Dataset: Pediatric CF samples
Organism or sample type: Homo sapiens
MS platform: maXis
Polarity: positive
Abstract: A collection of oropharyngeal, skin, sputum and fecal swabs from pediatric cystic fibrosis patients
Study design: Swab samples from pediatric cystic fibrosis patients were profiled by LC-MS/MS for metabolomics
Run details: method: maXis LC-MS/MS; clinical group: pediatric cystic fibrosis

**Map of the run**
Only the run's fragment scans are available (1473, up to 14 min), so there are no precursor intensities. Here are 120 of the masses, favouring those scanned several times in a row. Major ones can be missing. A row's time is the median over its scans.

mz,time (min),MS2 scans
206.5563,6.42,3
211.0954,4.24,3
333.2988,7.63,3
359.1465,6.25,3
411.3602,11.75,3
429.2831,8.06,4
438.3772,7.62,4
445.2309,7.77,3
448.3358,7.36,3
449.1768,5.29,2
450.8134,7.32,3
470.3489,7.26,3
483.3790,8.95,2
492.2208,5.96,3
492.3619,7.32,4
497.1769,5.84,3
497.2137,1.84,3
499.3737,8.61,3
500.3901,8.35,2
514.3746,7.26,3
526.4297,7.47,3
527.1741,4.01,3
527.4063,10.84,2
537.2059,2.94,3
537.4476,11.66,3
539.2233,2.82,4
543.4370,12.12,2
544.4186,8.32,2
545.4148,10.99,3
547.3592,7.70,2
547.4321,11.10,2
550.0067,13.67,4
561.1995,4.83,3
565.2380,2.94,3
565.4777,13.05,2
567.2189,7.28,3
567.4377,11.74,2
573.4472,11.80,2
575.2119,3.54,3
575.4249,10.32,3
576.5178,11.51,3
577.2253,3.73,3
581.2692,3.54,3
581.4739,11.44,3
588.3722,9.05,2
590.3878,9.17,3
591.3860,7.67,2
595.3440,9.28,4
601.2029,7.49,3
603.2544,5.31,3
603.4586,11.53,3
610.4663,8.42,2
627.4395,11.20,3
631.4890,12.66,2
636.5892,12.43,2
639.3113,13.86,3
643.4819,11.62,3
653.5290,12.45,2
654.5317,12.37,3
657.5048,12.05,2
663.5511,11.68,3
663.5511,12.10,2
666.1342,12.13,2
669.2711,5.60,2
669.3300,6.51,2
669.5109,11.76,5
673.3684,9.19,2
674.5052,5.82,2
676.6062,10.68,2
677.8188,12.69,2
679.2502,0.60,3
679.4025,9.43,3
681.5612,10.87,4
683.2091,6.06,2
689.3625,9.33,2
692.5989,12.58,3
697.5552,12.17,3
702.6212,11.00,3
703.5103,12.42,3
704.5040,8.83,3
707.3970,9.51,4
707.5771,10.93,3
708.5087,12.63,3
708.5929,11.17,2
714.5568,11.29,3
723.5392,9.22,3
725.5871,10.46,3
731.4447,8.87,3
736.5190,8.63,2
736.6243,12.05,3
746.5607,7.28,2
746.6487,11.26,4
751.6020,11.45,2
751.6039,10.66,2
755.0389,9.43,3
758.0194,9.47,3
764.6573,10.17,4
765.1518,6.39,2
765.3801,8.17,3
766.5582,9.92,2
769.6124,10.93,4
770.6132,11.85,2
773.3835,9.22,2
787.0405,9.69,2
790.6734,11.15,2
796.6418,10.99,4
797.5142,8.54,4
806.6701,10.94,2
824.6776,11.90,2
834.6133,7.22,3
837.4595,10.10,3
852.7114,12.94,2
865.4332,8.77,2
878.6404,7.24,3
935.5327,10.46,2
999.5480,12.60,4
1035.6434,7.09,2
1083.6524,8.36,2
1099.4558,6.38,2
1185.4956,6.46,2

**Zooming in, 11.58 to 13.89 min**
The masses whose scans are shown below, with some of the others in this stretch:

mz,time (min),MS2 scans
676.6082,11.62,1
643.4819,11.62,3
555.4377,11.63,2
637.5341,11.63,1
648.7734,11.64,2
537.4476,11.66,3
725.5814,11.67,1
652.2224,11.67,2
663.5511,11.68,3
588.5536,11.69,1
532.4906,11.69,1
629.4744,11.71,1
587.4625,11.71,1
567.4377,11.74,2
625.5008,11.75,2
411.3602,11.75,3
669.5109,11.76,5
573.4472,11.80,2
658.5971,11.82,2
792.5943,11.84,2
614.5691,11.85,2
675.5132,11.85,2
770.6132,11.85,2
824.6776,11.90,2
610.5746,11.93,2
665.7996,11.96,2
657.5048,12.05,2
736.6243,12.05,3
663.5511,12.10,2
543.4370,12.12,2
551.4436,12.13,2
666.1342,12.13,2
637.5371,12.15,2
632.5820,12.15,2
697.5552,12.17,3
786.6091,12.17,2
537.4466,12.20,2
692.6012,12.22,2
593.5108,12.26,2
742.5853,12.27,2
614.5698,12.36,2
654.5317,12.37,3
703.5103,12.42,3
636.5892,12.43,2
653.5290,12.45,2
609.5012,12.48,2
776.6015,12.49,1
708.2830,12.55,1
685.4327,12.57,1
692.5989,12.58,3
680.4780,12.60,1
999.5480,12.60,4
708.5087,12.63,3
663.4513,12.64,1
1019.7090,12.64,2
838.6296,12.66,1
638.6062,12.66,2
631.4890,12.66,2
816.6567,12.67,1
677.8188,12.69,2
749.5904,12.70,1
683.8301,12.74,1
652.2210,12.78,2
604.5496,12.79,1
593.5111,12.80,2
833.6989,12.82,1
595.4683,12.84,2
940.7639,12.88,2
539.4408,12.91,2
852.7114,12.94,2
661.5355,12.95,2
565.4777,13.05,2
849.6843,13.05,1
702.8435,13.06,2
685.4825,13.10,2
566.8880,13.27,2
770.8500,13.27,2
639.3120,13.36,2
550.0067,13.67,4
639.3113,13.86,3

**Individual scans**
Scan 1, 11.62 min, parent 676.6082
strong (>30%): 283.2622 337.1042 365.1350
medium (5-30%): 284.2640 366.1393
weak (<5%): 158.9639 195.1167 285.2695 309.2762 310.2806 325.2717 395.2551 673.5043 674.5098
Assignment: [M+NH4]+ of C39H78O7; probably CCCCCCCCCCCCCCCC(=O)OCCOCCOCCOCCOCCOCCCCCCCCCCCCC or a near isomer.

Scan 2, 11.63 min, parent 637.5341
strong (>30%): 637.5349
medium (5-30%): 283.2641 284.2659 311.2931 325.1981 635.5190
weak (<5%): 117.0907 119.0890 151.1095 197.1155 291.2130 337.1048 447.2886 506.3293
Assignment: The ion is C37H74NaO6+. Another ion of the same compound would help confirm this.

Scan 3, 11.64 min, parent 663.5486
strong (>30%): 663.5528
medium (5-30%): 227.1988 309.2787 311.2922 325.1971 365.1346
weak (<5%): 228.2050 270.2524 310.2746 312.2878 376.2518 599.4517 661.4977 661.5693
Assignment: Formula: undetermined. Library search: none.

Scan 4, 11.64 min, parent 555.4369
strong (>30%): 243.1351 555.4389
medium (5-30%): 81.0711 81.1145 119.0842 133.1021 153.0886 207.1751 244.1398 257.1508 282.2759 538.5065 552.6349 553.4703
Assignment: Ion formula probably C34H60NaO4+.
Structure candidates for C34H60O4 [M+Na]+, most likely first:
  CCC=CCC=CCC=CCCCCCCCC(=O)OC(CCCCCCCCCCCCCC)C(=O)O (4%)
  CCC=CCC=CCC=CCCCCCCCCCC(=O)OC(CCCCCCCCCCCC)C(=O)O (4%)
  CCCCCC=CCC=CCC=CCCCCCCC(=O)OC(CCCCCCCCCCCC)C(=O)O (4%)
  something else (88%)
Assigned peaks:
  555.4389 precursor
  257.1508 C15H22NaO2+
  243.1351 C14H20NaO2+
  153.0886 C7H14NaO2+
  119.0842 C9H11+

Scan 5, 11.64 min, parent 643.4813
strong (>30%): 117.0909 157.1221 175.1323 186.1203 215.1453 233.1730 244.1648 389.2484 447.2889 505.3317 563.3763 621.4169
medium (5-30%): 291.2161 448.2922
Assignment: Small ions: 157.1221 C9H17O2+, 117.0909 C6H13O2+. Formula: undetermined. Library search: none.

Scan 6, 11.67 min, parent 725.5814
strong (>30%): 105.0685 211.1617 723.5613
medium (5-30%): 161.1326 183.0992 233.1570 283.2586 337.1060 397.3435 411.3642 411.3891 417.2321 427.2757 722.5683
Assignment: Small ions: 161.1326 C12H17+. Formula: undetermined. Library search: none.

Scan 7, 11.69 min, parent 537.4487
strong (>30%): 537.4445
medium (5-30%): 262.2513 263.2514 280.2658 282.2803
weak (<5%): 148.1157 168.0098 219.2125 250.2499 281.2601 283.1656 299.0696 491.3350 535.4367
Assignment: Ion formula probably C31H62NaO5+. Another ion of the same compound would help confirm this.

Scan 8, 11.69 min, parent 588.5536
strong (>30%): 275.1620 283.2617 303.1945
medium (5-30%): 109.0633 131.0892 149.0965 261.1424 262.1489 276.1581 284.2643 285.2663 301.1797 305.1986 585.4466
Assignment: C35H74NO5+; most likely C35H70O5 as [M+NH4]+. No structure assigned.

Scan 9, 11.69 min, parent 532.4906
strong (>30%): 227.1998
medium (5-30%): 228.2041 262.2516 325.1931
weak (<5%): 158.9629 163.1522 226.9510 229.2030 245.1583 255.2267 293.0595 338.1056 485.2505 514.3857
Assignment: C31H66NO5+; most likely C31H62O5 as [M+NH4]+. No structure assigned. This scan alone may not settle the call.
Structure candidates for C31H62O5 [M+NH4]+, most likely first:
  2-[2-(2-tridecoxyethoxy)ethoxy]ethyl dodecanoate, CCCCCCCCCCCCCOCCOCCOCCOC(=O)CCCCCCCCCCC (44%)
  something else (56%)
Assigned peaks:
  262.2516 C18H32N+
  227.1998 C14H27O2+

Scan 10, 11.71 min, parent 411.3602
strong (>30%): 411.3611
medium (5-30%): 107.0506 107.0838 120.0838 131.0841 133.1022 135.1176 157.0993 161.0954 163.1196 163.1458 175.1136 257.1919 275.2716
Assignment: Ion formula probably C29H47O+.

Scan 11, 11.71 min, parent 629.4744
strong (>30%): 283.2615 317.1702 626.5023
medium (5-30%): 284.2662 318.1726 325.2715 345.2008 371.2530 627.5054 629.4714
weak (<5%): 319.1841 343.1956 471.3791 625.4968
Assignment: Ion formula probably C39H65O6+. This scan alone may not settle the call.

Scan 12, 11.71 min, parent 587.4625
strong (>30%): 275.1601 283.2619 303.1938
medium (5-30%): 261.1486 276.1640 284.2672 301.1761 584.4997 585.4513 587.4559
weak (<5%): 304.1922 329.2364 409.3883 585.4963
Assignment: The ion is C37H63O5+. This scan alone may not settle the call.
Assigned peaks:
  303.1938 C19H27O3+
  283.2619 C18H35O2+
  261.1486 C16H21O3+

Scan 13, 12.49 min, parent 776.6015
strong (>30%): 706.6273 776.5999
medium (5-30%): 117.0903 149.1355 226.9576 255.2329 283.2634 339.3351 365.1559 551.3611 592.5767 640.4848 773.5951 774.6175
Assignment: Ion formula probably C44H83NNaO8+. Another ion of the same compound would help confirm this.

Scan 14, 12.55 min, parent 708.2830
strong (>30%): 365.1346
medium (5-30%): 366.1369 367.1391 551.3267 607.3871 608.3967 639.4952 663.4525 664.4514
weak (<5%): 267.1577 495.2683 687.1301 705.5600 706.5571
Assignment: Ion formula probably C40H44NaO10+. The selected precursor is its M+1 isotope peak.

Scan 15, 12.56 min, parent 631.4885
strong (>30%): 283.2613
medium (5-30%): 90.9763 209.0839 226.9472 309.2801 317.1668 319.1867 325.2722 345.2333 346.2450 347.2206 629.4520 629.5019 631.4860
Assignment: Ion formula probably C37H68NaO6+. Another ion of the same compound would help confirm this.
Assigned peaks:
  631.4860 precursor
  347.2206 C21H31O4+
  325.2722 C20H37O3+
  319.1867 C17H28NaO4+
  283.2613 C18H35O2+

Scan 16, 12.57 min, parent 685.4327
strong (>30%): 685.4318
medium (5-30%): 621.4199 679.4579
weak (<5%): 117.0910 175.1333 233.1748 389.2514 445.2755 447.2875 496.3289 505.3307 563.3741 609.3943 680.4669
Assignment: The ion is C42H63NaO4P+. Another ion of the same compound would help confirm this.

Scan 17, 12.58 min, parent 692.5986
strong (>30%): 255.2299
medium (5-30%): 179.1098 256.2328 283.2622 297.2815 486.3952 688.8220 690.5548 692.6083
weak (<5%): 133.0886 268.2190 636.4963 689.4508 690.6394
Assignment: Ranked ion formulas (unconfirmed): C43H82NO3S+, score 0.46. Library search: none.

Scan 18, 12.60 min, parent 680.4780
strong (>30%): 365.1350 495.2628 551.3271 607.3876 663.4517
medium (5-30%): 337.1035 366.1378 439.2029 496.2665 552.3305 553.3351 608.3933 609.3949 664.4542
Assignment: Likely Tris(2,4-di-tert-butylphenyl)phosphate, CC(C)(C)c1ccc(OP(=O)(Oc2ccc(C(C)(C)C)cc2C(C)(C)C)Oc2ccc(C(C)(C)C)cc2C(C)(C)C)c(C(C)(C)C)c1 (C42H63O4P, [M+NH4]+). Likely class: Organic phosphoric acids and derivatives. This scan alone may not settle the call.
Structure candidates for C42H63O4P [M+NH4]+, most likely first:
  Tris(2,4-di-tert-butylphenyl)phosphate, CC(C)(C)c1ccc(OP(=O)(Oc2ccc(C(C)(C)C)cc2C(C)(C)C)Oc2ccc(C(C)(C)C)cc2C(C)(C)C)c(C(C)(C)C)c1 (75%)
  something else (25%)
Assigned peaks:
  663.4517 C42H64O4P+ (NH3 lost)
  607.3876 C38H56O4P+ (C4H11N lost)
  551.3271 C34H48O4P+
  495.2628 C30H40O4P+
  439.2029 C26H32O4P+

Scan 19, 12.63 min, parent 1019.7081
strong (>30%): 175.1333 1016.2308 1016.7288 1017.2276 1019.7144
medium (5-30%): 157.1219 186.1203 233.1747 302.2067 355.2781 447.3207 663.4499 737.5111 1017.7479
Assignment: Small ions: 157.1219 C9H17O2+. Formula: undetermined. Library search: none.

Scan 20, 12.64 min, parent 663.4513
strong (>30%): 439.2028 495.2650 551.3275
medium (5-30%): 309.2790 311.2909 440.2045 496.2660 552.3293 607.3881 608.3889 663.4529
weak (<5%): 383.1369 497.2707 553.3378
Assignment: Elutes with scan 18, and the two masses fit one molecule, C42H63O4P, as [M+NH4]+ there and [M+H]+ here. [M+H]+ of Tris(2,4-di-tert-butylphenyl)phosphate (C42H63O4P); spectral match. CC(C)(C)c1ccc(OP(=O)(Oc2ccc(C(C)(C)C)cc2C(C)(C)C)Oc2ccc(C(C)(C)C)cc2C(C)(C)C)c(C(C)(C)C)c1.
Assigned peaks:
  663.4529 precursor
  607.3881 C38H56O4P+ (C4H8 lost)
  551.3275 C34H48O4P+
  495.2650 C30H40O4P+
  439.2028 C26H32O4P+

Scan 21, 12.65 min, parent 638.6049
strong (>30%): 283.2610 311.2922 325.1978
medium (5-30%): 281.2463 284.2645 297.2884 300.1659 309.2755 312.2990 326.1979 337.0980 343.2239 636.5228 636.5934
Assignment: Ion formula probably C40H80NO4+.
Assigned peaks:
  311.2922 C20H39O2+
  283.2610 C18H35O2+
  281.2463 C18H33O2+

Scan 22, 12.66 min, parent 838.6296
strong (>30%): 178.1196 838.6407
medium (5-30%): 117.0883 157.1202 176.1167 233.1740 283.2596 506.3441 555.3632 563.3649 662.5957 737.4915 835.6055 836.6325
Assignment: Mass differences fit C6H8O6 to 662.5957. Formula: undetermined. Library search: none.

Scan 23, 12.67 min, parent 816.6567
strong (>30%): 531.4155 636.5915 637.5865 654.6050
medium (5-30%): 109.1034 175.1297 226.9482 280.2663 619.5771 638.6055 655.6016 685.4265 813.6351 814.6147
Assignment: Ion formula probably C46H90NO10+. This scan alone may not settle the call.

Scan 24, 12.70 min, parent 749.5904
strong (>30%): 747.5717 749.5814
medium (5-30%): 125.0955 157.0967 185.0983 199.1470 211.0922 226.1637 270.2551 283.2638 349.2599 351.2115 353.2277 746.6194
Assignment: Small ions: 157.0967 C7H13N2O2+. Formula: undetermined. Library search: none.

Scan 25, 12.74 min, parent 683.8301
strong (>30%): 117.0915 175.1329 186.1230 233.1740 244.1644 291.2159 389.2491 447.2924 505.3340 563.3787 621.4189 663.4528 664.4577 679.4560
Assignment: Small ions: 117.0915 C6H13O2+. Formula: undetermined. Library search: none.

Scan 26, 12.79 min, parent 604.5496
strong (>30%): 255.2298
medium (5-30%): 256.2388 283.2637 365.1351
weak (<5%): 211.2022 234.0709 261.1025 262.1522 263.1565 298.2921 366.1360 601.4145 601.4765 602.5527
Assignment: Ion formula probably C35H74NO6+.
Structure candidates for C35H70O6 [M+NH4]+, most likely first:
  CCCCCCCCCCCCCOCCOCCOCCOCCOC(=O)CCCCCCCCCCCCC (in silico) (17%)
  something else (83%)
Assigned peaks:
  283.2637 C18H35O2+
  255.2298 C16H31O2+

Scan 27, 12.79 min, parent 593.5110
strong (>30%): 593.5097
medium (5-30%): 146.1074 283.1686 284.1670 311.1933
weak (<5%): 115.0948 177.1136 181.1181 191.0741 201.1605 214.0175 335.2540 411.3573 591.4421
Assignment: Ion formula probably C35H70NaO5+. Another ion of the same compound would help confirm this.

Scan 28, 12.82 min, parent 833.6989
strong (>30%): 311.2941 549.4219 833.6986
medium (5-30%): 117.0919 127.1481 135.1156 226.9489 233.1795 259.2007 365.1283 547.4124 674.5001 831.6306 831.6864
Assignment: Ion formula probably C55H93O5+.

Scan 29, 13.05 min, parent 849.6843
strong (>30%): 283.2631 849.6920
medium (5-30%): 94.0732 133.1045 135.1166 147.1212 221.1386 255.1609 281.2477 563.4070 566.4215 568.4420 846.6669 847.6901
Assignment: Small ions: 135.1166 C10H15+. Formula: undetermined. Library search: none.

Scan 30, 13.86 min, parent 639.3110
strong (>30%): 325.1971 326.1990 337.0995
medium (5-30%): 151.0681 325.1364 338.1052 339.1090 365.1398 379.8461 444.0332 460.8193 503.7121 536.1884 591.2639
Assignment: Ranked ion formulas (unconfirmed): C31H47N2O12+, score 0.08. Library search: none.

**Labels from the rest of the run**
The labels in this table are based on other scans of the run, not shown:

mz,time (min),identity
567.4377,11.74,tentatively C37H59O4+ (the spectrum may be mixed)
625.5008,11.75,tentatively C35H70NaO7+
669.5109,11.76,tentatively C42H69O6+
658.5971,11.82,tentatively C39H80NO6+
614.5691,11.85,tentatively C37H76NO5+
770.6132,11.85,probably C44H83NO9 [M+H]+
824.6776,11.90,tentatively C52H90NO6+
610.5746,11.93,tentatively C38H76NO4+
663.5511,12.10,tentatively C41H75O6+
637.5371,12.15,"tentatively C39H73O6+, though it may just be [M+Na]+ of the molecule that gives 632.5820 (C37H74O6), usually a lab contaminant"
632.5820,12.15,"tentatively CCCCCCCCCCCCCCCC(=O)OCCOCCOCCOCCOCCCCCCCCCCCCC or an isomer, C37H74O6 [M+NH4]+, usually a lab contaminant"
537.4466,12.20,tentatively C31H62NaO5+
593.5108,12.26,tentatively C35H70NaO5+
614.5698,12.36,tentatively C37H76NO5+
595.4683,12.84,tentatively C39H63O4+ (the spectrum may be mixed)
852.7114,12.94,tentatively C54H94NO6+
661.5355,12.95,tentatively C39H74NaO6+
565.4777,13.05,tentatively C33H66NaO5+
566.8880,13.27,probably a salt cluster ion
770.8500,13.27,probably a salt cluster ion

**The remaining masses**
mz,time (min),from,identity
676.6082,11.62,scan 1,"likely CCCCCCCCCCCCCCCC(=O)OCCOCCOCCOCCOCCOCCCCCCCCCCCCC or an isomer, C39H78O7 [M+NH4]+, usually a lab contaminant"
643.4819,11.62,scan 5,unassigned
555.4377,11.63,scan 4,tentatively C34H60NaO4+
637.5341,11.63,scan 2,probably C37H74NaO6+
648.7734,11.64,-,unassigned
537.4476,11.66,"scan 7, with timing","probably [M+Na]+ of the molecule that gives 532.4906 (C31H62O5), in a PEG-type series, so probably a contaminant"
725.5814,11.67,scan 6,unassigned
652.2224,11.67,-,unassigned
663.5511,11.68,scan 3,unassigned
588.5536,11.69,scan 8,probably C35H70O5 [M+NH4]+
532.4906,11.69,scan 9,"probably C31H62O5 [M+NH4]+, in a PEG-type series, so probably a contaminant"
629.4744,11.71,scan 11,tentatively C39H65O6+
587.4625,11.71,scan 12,probably C37H63O5+
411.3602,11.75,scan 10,tentatively C29H47O+
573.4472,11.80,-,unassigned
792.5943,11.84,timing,probably [M+Na]+ of the molecule that gives 770.6132 (C44H83NO9)
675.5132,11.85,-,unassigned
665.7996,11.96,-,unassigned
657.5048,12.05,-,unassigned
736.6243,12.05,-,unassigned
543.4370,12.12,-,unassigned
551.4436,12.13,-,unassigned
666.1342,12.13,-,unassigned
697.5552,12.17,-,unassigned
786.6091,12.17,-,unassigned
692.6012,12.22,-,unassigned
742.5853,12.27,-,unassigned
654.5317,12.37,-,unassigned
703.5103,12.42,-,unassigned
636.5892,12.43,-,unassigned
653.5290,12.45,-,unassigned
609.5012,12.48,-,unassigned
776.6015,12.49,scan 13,tentatively C44H83NNaO8+
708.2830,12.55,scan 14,perhaps an isotope peak of C40H44NaO10+
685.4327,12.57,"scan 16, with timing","probably [M+Na]+ of the molecule that gives 663.4513 (putatively Tris(2,4-di-tert-butylphenyl)phosphate), usually a lab contaminant"
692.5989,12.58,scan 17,unassigned
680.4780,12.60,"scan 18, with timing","probably [M+NH4]+ of the molecule that gives 663.4513 (putatively Tris(2,4-di-tert-butylphenyl)phosphate), usually a lab contaminant"
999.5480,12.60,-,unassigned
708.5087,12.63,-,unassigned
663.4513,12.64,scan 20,"putatively Tris(2,4-di-tert-butylphenyl)phosphate, C42H63O4P [M+H]+, usually a lab contaminant"
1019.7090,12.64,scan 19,unassigned
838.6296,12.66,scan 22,unassigned
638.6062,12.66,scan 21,tentatively C40H80NO4+
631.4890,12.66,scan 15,tentatively C37H68NaO6+
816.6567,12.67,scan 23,tentatively C46H90NO10+
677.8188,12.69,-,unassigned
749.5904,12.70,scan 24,unassigned
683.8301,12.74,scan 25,unassigned
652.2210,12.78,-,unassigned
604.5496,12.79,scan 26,tentatively C35H74NO6+
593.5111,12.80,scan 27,tentatively C35H70NaO5+
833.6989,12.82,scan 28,tentatively C55H93O5+
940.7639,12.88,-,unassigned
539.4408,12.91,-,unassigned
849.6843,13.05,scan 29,unassigned
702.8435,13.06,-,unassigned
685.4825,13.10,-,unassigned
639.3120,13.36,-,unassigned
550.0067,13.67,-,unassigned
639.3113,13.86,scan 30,unassigned

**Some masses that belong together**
- At 11.69 min, 2 masses probably come from one molecule, C31H62O5, in a PEG-type series, so probably a contaminant: 532.4906 [M+NH4]+ and 537.4476 [M+Na]+.
- At 11.85 min, 2 masses probably come from one molecule, C44H83NO9: 770.6132 [M+H]+ and 792.5943 [M+Na]+.
- At 12.64 min, 3 masses probably come from one molecule, putatively Tris(2,4-di-tert-butylphenyl)phosphate (C42H63O4P), usually a lab contaminant: 663.4513 [M+H]+, 685.4327 [M+Na]+ and 680.4780 [M+NH4]+.